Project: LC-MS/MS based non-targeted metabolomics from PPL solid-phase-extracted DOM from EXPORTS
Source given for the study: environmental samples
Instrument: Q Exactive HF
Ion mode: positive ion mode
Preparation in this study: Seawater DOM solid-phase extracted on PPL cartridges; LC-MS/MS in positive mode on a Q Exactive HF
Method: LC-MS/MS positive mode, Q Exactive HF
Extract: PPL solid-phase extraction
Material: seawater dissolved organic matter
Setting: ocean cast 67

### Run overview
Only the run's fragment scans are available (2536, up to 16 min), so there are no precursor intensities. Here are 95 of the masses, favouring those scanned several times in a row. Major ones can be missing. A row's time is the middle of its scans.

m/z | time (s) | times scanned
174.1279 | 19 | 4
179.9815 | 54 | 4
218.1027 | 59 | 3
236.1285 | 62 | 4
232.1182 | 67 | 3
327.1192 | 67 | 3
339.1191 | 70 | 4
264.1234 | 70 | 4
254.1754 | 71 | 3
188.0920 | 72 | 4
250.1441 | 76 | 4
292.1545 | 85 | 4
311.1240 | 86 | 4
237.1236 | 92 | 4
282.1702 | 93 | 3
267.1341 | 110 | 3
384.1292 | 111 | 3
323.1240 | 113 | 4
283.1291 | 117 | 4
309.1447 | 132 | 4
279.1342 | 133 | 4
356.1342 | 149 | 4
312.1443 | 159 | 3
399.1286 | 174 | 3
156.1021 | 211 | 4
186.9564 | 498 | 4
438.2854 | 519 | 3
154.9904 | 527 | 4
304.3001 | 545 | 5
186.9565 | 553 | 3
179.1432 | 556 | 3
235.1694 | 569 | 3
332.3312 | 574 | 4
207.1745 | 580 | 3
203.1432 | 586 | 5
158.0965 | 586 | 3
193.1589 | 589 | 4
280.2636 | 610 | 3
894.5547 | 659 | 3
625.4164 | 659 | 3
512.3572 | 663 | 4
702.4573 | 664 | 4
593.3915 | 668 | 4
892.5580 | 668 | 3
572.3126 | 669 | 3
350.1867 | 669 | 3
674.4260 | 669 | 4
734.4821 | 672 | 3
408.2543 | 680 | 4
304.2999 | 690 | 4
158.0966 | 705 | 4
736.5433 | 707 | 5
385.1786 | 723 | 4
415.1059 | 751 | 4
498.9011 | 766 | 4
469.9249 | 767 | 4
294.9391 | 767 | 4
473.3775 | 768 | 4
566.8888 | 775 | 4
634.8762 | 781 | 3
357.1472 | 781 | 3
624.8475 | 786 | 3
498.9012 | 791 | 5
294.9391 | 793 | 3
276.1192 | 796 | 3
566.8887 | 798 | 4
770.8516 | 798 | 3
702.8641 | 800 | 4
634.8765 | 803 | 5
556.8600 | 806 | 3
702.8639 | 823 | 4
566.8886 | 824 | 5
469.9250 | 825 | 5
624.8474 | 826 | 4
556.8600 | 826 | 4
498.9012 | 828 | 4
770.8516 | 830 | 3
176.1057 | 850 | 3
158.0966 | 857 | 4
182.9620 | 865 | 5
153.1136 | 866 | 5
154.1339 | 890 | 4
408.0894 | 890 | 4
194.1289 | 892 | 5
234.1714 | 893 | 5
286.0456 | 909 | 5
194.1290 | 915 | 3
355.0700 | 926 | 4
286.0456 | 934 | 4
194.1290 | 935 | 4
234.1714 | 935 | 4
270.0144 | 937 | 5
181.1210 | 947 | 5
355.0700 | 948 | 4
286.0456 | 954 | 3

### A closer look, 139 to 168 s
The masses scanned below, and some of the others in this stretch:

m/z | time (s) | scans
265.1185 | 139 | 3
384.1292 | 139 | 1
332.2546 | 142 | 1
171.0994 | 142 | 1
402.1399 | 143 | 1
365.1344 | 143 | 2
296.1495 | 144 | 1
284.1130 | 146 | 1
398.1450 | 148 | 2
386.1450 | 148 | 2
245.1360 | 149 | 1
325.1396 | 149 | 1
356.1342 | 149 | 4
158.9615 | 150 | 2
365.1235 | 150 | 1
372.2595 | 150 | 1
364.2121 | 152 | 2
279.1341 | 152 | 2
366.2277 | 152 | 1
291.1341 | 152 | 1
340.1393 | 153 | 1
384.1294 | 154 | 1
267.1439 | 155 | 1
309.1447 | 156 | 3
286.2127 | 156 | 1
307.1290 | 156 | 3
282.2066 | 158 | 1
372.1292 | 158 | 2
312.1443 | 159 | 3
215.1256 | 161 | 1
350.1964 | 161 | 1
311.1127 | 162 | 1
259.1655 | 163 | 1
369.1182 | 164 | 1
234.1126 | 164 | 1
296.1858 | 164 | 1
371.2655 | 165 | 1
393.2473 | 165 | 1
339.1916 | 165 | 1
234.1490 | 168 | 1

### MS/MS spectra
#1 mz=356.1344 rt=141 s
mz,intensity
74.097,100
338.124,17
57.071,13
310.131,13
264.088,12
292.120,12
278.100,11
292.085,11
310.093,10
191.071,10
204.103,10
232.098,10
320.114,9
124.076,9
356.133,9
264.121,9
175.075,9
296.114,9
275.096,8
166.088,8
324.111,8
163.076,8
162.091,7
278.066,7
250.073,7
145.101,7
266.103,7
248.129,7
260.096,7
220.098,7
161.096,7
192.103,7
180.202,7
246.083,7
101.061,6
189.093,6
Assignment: Ion C16H22NO8+, likely [M+H]+ of C16H21NO8; structure open.

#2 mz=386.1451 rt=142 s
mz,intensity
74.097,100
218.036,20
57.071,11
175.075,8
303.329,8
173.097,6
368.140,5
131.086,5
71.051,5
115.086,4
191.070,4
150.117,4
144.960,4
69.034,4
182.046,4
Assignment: Best ion formula, uncertain: C17H24NO9+. This ion alone may not settle the call.

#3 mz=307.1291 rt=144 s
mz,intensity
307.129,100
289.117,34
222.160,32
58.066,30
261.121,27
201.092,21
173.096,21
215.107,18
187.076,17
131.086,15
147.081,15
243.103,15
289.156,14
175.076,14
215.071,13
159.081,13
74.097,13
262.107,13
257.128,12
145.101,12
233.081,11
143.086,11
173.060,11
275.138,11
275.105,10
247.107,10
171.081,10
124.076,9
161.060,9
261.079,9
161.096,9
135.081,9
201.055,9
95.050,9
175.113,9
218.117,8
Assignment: Best ion formula, uncertain: C15H19N2O5+. This scan alone may not settle the call.
Chance of each structure for C15H18N2O5 [M+H]+:
- COc1ccc(CCN2C(=O)NC(CCC(=O)O)C2=O)cc1: 0.11
- something else: 0.89

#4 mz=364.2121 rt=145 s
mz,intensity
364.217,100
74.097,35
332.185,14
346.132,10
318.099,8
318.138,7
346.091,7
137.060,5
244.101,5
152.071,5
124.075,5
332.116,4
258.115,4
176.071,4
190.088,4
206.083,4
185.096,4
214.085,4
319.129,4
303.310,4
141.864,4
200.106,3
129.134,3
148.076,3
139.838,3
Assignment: Small ions: 152.071 C8H10NO2+, 74.097 C4H12N+. Formula: undetermined. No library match.

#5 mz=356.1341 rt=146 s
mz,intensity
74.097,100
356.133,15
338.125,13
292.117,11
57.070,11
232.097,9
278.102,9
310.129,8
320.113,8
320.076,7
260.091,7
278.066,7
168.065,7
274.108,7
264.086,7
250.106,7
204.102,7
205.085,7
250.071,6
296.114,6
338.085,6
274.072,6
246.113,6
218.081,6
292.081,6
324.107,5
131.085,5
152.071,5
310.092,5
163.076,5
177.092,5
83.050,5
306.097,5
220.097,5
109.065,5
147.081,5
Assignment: Peaks explained: 338.125 C16H20NO7+, 232.097 C13H14NO3+, 74.097 C4H12N+, 57.070 C4H9+. The ion is C16H22NO8+.

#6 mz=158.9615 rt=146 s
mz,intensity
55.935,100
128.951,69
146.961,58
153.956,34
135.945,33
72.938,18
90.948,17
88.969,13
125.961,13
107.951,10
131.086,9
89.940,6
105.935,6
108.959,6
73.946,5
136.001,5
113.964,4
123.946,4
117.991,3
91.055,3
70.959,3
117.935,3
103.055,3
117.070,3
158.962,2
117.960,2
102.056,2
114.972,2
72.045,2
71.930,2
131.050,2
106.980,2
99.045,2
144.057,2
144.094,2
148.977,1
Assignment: Reads as salt cluster ion.

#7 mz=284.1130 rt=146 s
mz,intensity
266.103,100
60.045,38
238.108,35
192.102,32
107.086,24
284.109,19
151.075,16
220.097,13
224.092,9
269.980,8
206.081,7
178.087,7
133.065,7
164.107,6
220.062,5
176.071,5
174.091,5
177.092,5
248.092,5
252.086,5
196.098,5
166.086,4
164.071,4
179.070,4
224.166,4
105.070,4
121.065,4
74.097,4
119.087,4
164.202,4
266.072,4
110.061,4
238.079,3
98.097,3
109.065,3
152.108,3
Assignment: Peaks explained: 266.103 C13H16NO5+, 60.045 C2H6NO+. Ion C13H18NO6+, likely [M+H]+ of C13H17NO6; structure open.

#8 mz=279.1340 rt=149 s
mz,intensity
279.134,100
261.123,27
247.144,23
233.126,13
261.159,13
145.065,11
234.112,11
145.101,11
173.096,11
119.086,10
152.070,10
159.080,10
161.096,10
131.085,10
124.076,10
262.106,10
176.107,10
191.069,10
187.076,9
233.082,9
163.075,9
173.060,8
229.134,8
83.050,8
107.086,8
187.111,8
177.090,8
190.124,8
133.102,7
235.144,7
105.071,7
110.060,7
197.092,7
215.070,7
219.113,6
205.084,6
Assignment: Precursor loses CO2 to 235.144, CH3NO to 234.112, C2H4O2 to 219.113. Best ion formula, uncertain: C14H19N2O4+. This scan alone may not settle the call.

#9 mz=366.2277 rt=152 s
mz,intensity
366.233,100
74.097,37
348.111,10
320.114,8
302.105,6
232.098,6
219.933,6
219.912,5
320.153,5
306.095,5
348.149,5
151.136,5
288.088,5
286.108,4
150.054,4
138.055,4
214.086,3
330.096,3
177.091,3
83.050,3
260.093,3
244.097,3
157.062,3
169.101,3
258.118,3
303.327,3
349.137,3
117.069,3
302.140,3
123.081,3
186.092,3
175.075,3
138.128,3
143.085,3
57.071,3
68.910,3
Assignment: Small ions: 138.128 C9H16N+, 138.055 C7H8NO2+, 123.081 C8H11O+, 83.050 C5H7O+, 74.097 C4H12N+. Formula: undetermined. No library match.

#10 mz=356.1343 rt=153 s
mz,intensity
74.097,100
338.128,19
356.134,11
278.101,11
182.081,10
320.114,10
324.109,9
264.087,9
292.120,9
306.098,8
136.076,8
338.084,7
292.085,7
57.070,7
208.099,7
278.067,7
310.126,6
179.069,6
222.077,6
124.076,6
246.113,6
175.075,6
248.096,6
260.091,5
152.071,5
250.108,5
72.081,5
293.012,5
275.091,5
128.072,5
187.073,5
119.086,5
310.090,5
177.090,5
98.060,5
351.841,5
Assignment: Fragments: 324.109 C15H18NO7+, 320.114 C16H18NO6+, 292.120 C15H18NO5+, 264.087 C13H14NO5+, 182.081 C9H12NO3+, 74.097 C4H12N+. The ion is C16H22NO8+.

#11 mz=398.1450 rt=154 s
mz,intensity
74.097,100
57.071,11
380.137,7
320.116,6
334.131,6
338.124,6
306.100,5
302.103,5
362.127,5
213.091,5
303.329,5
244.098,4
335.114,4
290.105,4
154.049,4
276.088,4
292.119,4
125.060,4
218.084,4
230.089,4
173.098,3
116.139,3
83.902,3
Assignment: Best ion formula, uncertain: C18H24NO9+. This ion alone may not settle the call.

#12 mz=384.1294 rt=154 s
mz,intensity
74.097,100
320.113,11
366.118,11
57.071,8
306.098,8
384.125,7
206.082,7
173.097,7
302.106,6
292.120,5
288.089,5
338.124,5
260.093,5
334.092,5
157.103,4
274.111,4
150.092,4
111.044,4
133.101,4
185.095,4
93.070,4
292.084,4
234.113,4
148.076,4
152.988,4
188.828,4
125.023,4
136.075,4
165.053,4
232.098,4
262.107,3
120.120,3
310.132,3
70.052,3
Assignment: Best ion formula, uncertain: C17H22NO9+.

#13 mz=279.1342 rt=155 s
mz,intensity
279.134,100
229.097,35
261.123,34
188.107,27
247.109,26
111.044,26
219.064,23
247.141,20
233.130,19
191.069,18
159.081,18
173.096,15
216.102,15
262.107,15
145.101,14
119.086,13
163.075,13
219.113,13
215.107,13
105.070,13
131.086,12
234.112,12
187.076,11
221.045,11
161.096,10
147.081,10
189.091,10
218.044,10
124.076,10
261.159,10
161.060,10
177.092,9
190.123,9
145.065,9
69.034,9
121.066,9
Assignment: Precursor loses CH4O to 247.109, CH3NO to 234.112, CH2O2 to 233.130, C2H4O2 to 219.113. Best ion formula, uncertain: C14H19N2O4+.

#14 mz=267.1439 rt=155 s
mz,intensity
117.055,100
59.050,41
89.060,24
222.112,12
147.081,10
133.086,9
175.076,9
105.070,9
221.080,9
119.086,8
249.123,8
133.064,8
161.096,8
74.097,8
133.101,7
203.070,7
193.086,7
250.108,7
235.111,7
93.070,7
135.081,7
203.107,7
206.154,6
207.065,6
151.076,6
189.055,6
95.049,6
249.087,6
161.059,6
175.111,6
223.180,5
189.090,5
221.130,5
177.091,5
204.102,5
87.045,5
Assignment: Peaks explained: 117.055 C5H9O3+, 59.050 C3H7O+. Ion C11H23O7+, likely [M+H]+ of C11H22O7; structure open. Class: Carboxylic acids and derivatives.

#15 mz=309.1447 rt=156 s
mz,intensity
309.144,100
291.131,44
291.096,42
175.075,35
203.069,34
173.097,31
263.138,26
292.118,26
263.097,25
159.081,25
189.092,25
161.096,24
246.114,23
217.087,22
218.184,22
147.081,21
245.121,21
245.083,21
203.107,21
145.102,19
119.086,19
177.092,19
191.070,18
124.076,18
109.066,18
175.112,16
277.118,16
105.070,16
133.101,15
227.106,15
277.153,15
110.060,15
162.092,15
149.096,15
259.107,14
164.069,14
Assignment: Precursor loses NH3 to 292.118, CH4O to 277.118. Best ion formula, uncertain: C15H21N2O5+. This scan alone may not settle the call.

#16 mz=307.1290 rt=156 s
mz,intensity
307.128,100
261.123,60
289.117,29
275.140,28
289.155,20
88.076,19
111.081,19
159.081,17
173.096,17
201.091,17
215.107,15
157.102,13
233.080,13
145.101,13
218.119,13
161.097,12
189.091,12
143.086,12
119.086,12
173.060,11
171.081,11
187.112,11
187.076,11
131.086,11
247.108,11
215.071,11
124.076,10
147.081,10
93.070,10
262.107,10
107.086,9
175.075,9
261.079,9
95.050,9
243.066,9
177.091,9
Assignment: Precursor loses C2H4O2 to 247.108. Small ions: 159.081 C11H11O+, 157.102 C12H13+, 145.101 C11H13+, 111.081 C7H11O+, 88.076 C4H10NO+. Formula: undetermined. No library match.

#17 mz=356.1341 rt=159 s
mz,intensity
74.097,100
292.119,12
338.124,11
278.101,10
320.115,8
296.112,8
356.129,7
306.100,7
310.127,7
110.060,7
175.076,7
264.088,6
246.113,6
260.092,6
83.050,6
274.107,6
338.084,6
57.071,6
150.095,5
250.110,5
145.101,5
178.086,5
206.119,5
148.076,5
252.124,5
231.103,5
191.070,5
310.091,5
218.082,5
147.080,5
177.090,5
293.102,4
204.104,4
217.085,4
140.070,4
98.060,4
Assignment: Ion C16H22NO8+, likely [M+H]+ of C16H21NO8; structure open.

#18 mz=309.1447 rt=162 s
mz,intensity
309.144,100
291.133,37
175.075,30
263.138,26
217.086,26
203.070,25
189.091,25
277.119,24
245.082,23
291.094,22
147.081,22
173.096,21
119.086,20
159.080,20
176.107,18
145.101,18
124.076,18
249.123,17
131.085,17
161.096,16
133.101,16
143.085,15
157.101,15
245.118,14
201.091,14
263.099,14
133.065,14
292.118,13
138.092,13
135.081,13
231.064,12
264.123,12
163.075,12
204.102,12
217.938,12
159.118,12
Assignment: Precursor loses NH3 to 292.118, CH4O to 277.119, CH3NO to 264.123. Best ion formula, uncertain: C15H21N2O5+. This scan alone may not settle the call.

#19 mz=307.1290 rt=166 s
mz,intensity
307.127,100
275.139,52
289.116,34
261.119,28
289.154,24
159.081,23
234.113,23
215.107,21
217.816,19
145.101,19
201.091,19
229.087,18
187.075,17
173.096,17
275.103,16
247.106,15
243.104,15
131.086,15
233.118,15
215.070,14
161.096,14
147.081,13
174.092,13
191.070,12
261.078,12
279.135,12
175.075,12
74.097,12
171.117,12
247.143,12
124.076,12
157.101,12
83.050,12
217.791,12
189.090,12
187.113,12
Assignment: Precursor loses CO to 279.135, CH4O to 275.103. Small ions: 173.096 C12H13O+, 161.096 C11H13O+, 159.081 C11H11O+, 145.101 C11H13+, 131.086 C10H11+. Formula: undetermined. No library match.

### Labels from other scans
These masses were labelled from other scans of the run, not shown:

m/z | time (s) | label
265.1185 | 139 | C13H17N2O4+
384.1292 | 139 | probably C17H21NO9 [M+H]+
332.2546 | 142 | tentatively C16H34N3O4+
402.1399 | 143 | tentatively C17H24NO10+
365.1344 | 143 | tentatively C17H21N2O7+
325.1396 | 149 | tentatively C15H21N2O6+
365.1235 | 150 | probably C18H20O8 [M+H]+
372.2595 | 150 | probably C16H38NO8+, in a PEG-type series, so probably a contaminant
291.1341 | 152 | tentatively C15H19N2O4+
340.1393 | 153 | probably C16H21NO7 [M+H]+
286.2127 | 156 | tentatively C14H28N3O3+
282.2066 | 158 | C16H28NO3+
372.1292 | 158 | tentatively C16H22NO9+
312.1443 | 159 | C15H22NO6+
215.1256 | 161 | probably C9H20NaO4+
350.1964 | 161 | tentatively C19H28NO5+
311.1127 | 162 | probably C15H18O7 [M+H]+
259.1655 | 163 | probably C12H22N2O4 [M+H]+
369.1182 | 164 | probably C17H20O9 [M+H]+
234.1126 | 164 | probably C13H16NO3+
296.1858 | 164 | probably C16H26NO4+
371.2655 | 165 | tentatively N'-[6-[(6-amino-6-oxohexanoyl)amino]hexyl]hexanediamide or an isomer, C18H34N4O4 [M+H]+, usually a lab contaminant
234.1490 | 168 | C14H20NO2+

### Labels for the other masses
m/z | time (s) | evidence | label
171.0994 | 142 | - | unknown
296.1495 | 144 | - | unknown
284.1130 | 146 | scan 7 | probably C13H17NO6 [M+H]+
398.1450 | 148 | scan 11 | tentatively C18H24NO9+
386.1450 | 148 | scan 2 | tentatively C17H24NO9+
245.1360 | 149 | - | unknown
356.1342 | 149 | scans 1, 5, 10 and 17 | probably C16H21NO8 [M+H]+
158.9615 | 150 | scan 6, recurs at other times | probably a salt cluster ion (perhaps background, or a peak's tail)
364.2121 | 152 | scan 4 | unknown
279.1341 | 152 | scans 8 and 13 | tentatively C14H19N2O4+
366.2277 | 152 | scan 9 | unknown
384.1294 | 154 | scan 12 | tentatively C17H22NO9+
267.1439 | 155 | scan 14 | probably C11H22O7 [M+H]+
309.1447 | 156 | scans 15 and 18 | tentatively C15H21N2O5+
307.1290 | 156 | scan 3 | tentatively C15H19N2O5+
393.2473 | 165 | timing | probably [M+Na]+ of the molecule that gives 371.2655 (C18H34N4O4), usually a lab contaminant
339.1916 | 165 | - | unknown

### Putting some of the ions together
- At 165 s, 2 masses probably come from one molecule, tentatively N'-[6-[(6-amino-6-oxohexanoyl)amino]hexyl]hexanediamide or an isomer (C18H34N4O4), usually a lab contaminant: 371.2655 [M+H]+ and 393.2473 [M+Na]+.